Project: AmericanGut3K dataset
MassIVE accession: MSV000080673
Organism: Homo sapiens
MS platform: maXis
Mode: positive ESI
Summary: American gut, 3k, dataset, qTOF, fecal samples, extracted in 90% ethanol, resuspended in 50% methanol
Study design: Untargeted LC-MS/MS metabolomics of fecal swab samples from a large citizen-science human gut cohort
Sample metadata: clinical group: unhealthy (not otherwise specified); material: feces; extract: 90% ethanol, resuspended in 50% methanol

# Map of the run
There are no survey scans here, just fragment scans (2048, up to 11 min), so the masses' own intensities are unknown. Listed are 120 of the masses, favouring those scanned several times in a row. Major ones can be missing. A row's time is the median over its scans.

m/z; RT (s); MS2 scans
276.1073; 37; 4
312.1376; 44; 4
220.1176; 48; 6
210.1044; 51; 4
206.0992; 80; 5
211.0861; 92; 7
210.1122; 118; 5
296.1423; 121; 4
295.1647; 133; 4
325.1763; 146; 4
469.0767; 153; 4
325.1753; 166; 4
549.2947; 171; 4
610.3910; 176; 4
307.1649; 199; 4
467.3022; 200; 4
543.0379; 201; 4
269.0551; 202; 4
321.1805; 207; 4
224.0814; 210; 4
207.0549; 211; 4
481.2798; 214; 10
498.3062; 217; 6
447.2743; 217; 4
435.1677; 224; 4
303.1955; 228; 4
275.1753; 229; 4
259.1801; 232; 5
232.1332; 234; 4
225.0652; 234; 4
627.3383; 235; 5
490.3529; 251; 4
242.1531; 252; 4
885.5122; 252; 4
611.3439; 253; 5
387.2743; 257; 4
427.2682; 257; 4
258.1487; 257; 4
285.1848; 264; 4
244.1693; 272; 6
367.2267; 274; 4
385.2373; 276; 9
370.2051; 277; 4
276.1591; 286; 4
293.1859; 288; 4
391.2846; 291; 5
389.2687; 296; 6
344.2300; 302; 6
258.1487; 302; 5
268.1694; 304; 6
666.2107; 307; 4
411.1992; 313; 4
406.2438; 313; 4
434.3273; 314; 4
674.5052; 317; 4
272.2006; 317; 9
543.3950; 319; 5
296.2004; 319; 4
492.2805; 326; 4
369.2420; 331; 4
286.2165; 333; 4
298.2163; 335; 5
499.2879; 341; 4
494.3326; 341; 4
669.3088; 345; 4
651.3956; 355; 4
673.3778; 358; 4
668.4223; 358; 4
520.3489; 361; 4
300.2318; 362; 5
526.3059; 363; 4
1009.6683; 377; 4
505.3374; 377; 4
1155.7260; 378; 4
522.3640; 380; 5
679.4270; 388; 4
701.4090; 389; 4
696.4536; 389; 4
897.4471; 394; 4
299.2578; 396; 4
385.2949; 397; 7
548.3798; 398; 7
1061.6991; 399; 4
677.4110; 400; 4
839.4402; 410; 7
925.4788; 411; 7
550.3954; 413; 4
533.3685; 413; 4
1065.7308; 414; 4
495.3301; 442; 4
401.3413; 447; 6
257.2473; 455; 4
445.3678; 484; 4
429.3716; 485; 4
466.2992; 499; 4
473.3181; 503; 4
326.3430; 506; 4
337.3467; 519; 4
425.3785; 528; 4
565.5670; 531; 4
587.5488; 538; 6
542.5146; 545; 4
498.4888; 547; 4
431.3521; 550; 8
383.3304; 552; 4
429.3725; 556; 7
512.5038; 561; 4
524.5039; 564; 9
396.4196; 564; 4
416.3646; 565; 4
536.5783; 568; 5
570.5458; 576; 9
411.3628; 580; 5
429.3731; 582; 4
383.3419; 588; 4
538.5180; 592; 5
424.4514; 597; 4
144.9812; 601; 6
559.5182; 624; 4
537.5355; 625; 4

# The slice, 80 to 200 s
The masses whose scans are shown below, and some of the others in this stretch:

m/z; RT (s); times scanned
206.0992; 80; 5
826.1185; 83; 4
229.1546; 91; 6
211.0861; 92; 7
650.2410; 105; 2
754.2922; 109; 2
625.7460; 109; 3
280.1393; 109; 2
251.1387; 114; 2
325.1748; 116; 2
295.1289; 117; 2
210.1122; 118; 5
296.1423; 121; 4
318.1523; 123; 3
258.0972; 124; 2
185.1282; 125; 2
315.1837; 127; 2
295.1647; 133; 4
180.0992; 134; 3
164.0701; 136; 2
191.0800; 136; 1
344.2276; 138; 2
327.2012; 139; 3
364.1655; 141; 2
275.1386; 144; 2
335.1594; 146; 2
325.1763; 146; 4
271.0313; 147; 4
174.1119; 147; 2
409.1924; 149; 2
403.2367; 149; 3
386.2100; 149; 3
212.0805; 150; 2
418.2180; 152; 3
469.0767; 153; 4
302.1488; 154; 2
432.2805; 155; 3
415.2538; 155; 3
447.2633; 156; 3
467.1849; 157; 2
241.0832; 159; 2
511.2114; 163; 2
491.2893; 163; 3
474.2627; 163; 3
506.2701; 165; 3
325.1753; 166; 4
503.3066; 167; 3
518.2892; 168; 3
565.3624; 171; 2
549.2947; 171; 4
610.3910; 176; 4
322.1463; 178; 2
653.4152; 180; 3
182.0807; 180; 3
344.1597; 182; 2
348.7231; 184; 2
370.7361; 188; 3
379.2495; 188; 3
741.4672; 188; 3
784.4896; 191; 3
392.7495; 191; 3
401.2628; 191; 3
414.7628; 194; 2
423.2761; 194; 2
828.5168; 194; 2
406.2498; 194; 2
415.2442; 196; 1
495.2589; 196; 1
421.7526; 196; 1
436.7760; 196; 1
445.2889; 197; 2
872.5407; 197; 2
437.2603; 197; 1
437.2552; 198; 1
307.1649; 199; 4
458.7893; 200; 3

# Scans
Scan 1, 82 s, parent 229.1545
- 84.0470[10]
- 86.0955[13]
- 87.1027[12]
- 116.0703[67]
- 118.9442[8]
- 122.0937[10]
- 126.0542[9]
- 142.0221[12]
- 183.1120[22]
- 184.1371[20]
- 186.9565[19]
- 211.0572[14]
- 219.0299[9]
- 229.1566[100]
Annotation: Mass differences fit C2H6O to 183.1120. Low-mass fragments fit 116.0703 C5H10NO2+. Ranked ion formulas (unconfirmed): C11H21N2O3+, score 0.10.

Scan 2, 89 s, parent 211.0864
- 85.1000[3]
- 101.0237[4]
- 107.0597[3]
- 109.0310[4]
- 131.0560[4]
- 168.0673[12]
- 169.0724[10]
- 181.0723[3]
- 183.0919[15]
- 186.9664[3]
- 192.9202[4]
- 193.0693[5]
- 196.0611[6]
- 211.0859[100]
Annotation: C13H11N2O+; most likely C13H10N2O as [M+H]+. No structure assigned.

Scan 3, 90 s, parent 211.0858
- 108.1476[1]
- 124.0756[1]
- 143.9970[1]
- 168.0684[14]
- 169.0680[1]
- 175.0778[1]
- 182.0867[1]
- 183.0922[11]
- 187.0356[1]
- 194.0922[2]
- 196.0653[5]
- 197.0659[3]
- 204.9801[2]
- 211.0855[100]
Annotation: C13H11N2O+; most likely C13H10N2O as [M+H]+. No structure assigned. This scan alone may not settle the call.
Possible structures (probability): Pyocyanin, C[n+]1c2ccccc2nc2c([O-])cccc21 as [M+H]+, p=39%; C[n+]1c2ccccc2nc2cc(O)ccc21 as [M]+, p=3%; something else, p=58%
Peak formulas, by exact mass: 211.0855 precursor; 183.0922 C12H11N2+ (CO lost); 168.0684 C11H8N2+•

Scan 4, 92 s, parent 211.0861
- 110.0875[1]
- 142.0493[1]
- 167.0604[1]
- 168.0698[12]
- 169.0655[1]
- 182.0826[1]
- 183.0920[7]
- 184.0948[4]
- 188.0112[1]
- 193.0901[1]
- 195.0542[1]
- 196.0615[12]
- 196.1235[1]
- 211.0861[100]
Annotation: Ion formula C13H11N2O+; adduct and structure open. This scan alone may not settle the call.

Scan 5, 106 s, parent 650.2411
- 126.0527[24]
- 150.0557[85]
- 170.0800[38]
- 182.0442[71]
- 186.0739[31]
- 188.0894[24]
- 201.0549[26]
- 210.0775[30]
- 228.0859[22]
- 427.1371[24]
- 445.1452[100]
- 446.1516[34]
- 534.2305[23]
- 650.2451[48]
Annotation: Best ion formula, uncertain: C26H40N3O16+.
Peak formulas, by exact mass: 650.2451 precursor; 445.1452 C18H25N2O11+; 427.1371 C23H23O8+; 228.0859 C10H14NO5+; 210.0775 C13H10N2O+•; 201.0549 C12H9O3+; 182.0442 C8H8NO4+; 170.0800 C8H12NO3+; 150.0557 C8H8NO2+

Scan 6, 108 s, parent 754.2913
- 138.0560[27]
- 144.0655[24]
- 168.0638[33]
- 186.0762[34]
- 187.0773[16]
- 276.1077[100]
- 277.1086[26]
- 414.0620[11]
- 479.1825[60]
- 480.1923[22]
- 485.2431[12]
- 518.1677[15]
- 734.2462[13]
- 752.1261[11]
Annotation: Best ion formula, uncertain: C35H48NO17+.
Peak formulas, by exact mass: 480.1923 C16H34NO15+; 414.0620 C23H12NO7+; 276.1077 C11H18NO7+; 186.0762 C8H12NO4+; 144.0655 C6H10NO3+

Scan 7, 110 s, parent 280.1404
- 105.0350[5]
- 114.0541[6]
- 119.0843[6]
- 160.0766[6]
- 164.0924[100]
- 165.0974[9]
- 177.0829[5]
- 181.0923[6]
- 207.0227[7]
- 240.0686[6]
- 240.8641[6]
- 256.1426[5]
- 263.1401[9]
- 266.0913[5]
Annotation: Low-mass fragments fit 114.0541 C5H8NO2+.

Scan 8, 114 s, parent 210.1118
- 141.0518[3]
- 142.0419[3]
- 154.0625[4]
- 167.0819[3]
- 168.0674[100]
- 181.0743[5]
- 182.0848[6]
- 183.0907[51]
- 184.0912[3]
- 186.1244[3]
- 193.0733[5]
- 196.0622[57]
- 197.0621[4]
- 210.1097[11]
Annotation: Best ion formula, uncertain: C11H16NO3+. This scan alone may not settle the call. Some main peaks are unassigned, so the spectrum may be mixed.

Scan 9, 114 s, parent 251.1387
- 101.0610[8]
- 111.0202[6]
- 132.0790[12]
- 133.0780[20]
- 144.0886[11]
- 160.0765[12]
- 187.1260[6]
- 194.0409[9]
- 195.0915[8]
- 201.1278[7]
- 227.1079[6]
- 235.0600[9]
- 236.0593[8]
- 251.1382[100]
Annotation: Best ion formula, uncertain: C13H19N2O3+.

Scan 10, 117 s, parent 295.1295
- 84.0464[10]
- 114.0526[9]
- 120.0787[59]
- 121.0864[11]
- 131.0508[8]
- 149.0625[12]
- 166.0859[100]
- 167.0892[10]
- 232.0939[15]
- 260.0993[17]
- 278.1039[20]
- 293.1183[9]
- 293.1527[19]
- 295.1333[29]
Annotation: Tentatively Glutamylphenylalanine, NC(CCC(=O)NC(Cc1ccccc1)C(=O)O)C(=O)O (C14H18N2O5, [M+H]+). Likely class: Carboxylic acids and derivatives.
Possible structures for C14H18N2O5 [M+H]+ (probability): Glutamylphenylalanine, NC(CCC(=O)NC(Cc1ccccc1)C(=O)O)C(=O)O, p=61%; 4-amino-4-[(1-carboxy-2-phenylethyl)carbamoyl]butanoic acid, NC(CCC(=O)O)C(=O)NC(Cc1ccccc1)C(=O)O, p=5%; something else, p=34%
Peak formulas, by exact mass: 166.0859 C9H12NO2+; 121.0864 C5H13O3+

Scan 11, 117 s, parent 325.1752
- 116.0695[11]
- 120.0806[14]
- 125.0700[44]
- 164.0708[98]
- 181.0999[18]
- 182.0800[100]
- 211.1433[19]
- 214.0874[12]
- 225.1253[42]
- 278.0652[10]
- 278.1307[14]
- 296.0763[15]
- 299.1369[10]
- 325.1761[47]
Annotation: Best ion formula, uncertain: C16H25N2O5+.
Peak formulas, by exact mass: 325.1761 precursor; 211.1433 C11H19N2O2+; 182.0800 C9H12NO3+; 181.0999 C14H13+; 164.0708 C9H10NO2+; 125.0700 C6H9N2O+; 120.0806 C8H10N+; 116.0695 C5H10NO2+

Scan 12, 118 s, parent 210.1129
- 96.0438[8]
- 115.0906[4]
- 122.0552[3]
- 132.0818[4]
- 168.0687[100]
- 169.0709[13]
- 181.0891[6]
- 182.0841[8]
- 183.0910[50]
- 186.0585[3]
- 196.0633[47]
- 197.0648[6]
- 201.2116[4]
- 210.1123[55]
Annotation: Best ion formula, uncertain: C11H16NO3+. This scan alone may not settle the call. Some main peaks are unassigned, so the spectrum may be mixed.

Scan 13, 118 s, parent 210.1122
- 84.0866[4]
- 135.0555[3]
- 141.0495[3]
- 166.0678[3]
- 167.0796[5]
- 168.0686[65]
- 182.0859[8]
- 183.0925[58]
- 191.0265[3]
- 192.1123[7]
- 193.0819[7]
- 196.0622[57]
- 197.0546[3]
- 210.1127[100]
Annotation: Best ion formula, uncertain: C11H16NO3+. This scan alone may not settle the call. Some main peaks are unassigned, so the spectrum may be mixed.

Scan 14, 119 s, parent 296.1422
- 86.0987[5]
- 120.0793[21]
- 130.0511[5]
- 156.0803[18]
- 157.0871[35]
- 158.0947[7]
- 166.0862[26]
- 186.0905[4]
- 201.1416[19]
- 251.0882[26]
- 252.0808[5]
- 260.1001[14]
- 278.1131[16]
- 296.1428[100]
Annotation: Best ion formula, uncertain: C14H22N3O2S+.

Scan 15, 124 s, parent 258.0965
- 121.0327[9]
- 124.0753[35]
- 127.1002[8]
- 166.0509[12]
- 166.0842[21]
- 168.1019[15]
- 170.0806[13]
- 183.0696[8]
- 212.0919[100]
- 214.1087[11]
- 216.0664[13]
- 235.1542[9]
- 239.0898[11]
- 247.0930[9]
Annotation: Best ion formula, uncertain: C11H16NO6+. Likely class: Carboxylic acids and derivatives.
Peak formulas, by exact mass: 212.0919 C10H14NO4+ (CH2O2 lost); 170.0806 C8H12NO3+ (C3H4O3 lost); 168.1019 C9H14NO2+ (C2H2O4 lost); 124.0753 C7H10NO+

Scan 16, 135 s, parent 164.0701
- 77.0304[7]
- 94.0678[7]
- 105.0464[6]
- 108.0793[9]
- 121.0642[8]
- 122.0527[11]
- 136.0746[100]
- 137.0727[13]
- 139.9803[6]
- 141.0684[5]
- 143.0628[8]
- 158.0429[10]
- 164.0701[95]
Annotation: Best ion formula, uncertain: C9H10NO2+.
Peak formulas, by exact mass: 164.0701 precursor; 136.0746 C8H10NO+ (CO lost); 121.0642 C8H9O+ (HNCO lost)

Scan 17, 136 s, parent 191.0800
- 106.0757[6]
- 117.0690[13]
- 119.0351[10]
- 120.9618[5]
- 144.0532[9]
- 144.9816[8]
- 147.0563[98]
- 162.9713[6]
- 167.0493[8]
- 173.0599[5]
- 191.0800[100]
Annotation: Low-mass fragments fit 119.0351 C5H3N4+, 117.0690 C9H9+.

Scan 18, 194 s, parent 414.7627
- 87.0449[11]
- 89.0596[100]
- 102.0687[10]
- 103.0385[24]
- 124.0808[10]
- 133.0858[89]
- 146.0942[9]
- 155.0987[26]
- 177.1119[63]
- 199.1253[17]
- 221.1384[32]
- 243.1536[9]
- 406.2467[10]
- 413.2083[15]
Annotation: Low-mass fragments fit 133.0858 C6H13O3+, 103.0385 C4H7O3+, 89.0596 C4H9O2+. Possible markers: 133.0858 (polyethylene glycol unit), 89.0596 (polyethylene glycol unit).

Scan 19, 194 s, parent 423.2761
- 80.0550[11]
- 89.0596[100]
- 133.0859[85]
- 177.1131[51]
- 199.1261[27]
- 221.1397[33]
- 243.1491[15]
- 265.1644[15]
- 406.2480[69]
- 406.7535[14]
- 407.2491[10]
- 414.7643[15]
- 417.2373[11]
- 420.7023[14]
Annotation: Mass differences fit NH3 to 406.2480. Low-mass fragments fit 133.0859 C6H13O3+, 89.0596 C4H9O2+. Possible markers: 133.0859 (polyethylene glycol unit), 89.0596 (polyethylene glycol unit).

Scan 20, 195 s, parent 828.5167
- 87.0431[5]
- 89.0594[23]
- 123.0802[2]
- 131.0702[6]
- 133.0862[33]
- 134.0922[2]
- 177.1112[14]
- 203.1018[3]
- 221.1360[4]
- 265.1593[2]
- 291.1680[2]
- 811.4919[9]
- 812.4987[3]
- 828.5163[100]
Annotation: Tentatively OCCOCCOCCOCCOCCOCCOCCOCCOCCOCCOCCOCCOCCOCCOCCOCCOCCOCCO (C36H74O19, [M+NH4]+). Likely class: Organooxygen compounds.
Possible structures for C36H74O19 [M+NH4]+ (probability): OCCOCCOCCOCCOCCOCCOCCOCCOCCOCCOCCOCCOCCOCCOCCOCCOCCOCCO, p=60%; something else, p=40%
Peak formulas, by exact mass: 828.5163 precursor; 811.4919 C36H75O19+ (NH3 lost); 265.1593 C19H21O+; 177.1112 C8H17O4+; 133.0862 C6H13O3+; 131.0702 C6H11O3+; 123.0802 C8H11O+; 89.0594 C4H9O2+; 87.0431 C4H7O2+

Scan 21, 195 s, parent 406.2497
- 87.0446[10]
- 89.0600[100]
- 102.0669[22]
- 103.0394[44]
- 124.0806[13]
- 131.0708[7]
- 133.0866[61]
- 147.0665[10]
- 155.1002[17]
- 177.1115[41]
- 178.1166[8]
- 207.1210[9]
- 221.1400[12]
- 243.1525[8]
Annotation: Low-mass fragments fit 103.0394 C4H7O3+, 89.0600 C4H9O2+, 87.0446 C4H7O2+. Possible markers: 89.0600 (polyethylene glycol unit).

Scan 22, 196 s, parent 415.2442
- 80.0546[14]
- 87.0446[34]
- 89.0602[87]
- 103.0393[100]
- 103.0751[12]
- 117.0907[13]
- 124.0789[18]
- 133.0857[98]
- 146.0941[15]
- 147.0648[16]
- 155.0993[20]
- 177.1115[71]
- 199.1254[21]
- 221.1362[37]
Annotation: Low-mass fragments fit 133.0857 C6H13O3+, 117.0907 C6H13O2+, 103.0751 C5H11O2+, 103.0393 C4H7O3+, 89.0602 C4H9O2+, 87.0446 C4H7O2+. Possible markers: 133.0857 (polyethylene glycol unit), 89.0602 (polyethylene glycol unit).

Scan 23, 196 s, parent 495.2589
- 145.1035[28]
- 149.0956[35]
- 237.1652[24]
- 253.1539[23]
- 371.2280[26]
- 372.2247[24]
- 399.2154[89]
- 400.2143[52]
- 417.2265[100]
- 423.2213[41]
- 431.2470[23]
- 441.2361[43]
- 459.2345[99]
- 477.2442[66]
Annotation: Best ion formula, uncertain: C26H39O9+.

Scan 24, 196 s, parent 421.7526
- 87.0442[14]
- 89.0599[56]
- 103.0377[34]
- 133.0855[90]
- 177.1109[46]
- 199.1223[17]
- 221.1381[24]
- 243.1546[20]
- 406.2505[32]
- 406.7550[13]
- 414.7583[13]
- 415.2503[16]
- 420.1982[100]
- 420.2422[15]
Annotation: Low-mass fragments fit 133.0855 C6H13O3+, 89.0599 C4H9O2+, 87.0442 C4H7O2+. Possible markers: 133.0855 (polyethylene glycol unit), 89.0599 (polyethylene glycol unit).

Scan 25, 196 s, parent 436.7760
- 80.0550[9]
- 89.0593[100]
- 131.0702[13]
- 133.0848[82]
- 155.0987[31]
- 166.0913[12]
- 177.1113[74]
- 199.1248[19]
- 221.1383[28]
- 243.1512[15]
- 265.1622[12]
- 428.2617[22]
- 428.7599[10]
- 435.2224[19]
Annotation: Low-mass fragments fit 131.0702 C6H11O3+, 89.0593 C4H9O2+. Possible markers: 89.0593 (polyethylene glycol unit).

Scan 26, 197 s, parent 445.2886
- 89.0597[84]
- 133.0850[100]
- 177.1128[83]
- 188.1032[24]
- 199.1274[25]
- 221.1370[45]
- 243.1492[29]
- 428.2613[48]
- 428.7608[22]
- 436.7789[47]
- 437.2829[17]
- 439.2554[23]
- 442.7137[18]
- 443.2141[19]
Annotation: Mass differences fit NH3 to 428.2613. Low-mass fragments fit 89.0597 C4H9O2+. Possible markers: 89.0597 (polyethylene glycol unit).

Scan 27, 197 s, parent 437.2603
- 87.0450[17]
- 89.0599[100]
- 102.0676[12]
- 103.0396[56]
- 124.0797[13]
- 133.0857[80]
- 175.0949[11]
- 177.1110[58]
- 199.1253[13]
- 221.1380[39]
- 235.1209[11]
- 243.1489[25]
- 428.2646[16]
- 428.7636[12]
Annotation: Low-mass fragments fit 133.0857 C6H13O3+, 89.0599 C4H9O2+. Possible markers: 133.0857 (polyethylene glycol unit), 89.0599 (polyethylene glycol unit).

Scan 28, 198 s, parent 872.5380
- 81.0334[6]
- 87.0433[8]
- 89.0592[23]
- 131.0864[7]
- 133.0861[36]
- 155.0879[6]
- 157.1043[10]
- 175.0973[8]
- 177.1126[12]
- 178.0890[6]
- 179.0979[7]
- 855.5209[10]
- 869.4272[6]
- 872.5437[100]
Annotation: Best ion formula, uncertain: C38H82NO20+. This scan alone may not settle the call.

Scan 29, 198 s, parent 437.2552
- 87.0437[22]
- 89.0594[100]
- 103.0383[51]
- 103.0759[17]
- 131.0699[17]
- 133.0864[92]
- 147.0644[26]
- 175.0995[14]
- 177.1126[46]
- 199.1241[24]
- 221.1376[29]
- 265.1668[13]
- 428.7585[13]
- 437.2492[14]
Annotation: Low-mass fragments fit 133.0864 C6H13O3+, 131.0699 C6H11O3+, 103.0759 C5H11O2+, 103.0383 C4H7O3+, 89.0594 C4H9O2+, 87.0437 C4H7O2+. Possible markers: 133.0864 (polyethylene glycol unit), 89.0594 (polyethylene glycol unit).

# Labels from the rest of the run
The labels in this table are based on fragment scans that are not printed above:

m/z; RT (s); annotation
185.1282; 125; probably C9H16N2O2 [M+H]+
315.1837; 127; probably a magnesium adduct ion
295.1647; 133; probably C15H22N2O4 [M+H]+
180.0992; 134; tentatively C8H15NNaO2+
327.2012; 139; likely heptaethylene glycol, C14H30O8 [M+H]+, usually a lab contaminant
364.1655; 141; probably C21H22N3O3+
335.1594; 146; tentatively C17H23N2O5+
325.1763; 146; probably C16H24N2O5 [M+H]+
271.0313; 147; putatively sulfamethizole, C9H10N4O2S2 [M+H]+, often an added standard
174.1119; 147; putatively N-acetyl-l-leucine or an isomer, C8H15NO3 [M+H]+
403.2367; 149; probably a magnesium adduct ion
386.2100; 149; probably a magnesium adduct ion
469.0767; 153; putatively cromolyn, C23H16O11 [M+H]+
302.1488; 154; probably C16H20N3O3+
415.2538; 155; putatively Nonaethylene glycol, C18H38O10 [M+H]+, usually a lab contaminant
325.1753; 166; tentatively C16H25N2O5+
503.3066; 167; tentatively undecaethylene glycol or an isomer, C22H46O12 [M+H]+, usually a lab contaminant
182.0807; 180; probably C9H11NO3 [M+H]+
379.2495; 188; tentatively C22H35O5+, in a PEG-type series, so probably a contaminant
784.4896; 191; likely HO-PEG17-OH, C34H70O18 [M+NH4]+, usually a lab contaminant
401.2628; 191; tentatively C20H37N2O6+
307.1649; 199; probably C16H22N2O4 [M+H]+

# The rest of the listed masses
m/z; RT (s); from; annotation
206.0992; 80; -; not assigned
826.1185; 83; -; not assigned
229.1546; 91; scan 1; not assigned
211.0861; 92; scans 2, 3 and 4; probably C13H10N2O [M+H]+
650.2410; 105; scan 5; tentatively C26H40N3O16+
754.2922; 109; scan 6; tentatively C35H48NO17+
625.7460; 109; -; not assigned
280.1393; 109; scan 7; not assigned
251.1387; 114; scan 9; tentatively C13H19N2O3+
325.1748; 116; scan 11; tentatively C16H25N2O5+
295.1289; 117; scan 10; tentatively Glutamylphenylalanine, C14H18N2O5 [M+H]+
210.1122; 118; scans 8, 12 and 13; tentatively C11H16NO3+ (the spectrum may be mixed)
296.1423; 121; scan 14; tentatively C14H22N3O2S+
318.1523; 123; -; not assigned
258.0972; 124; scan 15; tentatively C11H16NO6+
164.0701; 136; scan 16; tentatively C9H10NO2+
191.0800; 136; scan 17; not assigned
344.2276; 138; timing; probably [M+NH4]+ of the molecule that gives 327.2012 (likely heptaethylene glycol), usually a lab contaminant
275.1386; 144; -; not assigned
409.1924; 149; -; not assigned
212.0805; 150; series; likely an ethoxylated polymer, in a series 44.026 Da apart in neutral mass
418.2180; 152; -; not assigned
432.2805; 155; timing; probably [M+NH4]+ of the molecule that gives 415.2538 (putatively Nonaethylene glycol), usually a lab contaminant
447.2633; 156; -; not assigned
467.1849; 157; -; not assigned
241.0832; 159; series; likely an ethoxylated polymer, in a series 44.026 Da apart in neutral mass
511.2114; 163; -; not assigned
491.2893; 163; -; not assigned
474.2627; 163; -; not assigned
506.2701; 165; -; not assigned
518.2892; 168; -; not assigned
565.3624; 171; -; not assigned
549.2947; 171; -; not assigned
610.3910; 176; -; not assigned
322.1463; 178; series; likely an ethoxylated polymer, in a series 44.026 Da apart in neutral mass
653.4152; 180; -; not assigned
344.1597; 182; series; likely an ethoxylated polymer, in a series 44.026 Da apart in neutral mass
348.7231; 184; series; likely an ethoxylated polymer, in a series 44.026 Da apart in neutral mass
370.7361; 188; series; likely an ethoxylated polymer, in a series 44.026 Da apart in neutral mass
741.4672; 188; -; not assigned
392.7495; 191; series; likely an ethoxylated polymer, in a series 44.026 Da apart in neutral mass
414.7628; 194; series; likely an ethoxylated polymer, in a series 44.026 Da apart in neutral mass
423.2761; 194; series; likely an ethoxylated polymer, in a series 44.026 Da apart in neutral mass
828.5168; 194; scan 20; tentatively OCCOCCOCCOCCOCCOCCOCCOCCOCCOCCOCCOCCOCCOCCOCCOCCOCCOCCO, C36H74O19 [M+NH4]+, usually a lab contaminant
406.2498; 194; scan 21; not assigned
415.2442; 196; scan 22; not assigned
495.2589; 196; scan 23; tentatively C26H39O9+
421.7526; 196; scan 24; not assigned
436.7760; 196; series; likely an ethoxylated polymer, in a series 44.026 Da apart in neutral mass
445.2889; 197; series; likely an ethoxylated polymer, in a series 44.026 Da apart in neutral mass
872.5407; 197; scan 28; tentatively C38H82NO20+
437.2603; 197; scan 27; not assigned
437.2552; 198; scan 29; not assigned
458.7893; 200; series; likely an ethoxylated polymer, in a series 44.026 Da apart in neutral mass

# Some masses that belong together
- At 139 s, 2 masses probably come from one molecule, likely heptaethylene glycol (C14H30O8), usually a lab contaminant: 327.2012 [M+H]+ and 344.2276 [M+NH4]+.
- At 155 s, 2 masses probably come from one molecule, putatively Nonaethylene glycol (C18H38O10), usually a lab contaminant: 415.2538 [M+H]+ and 432.2805 [M+NH4]+.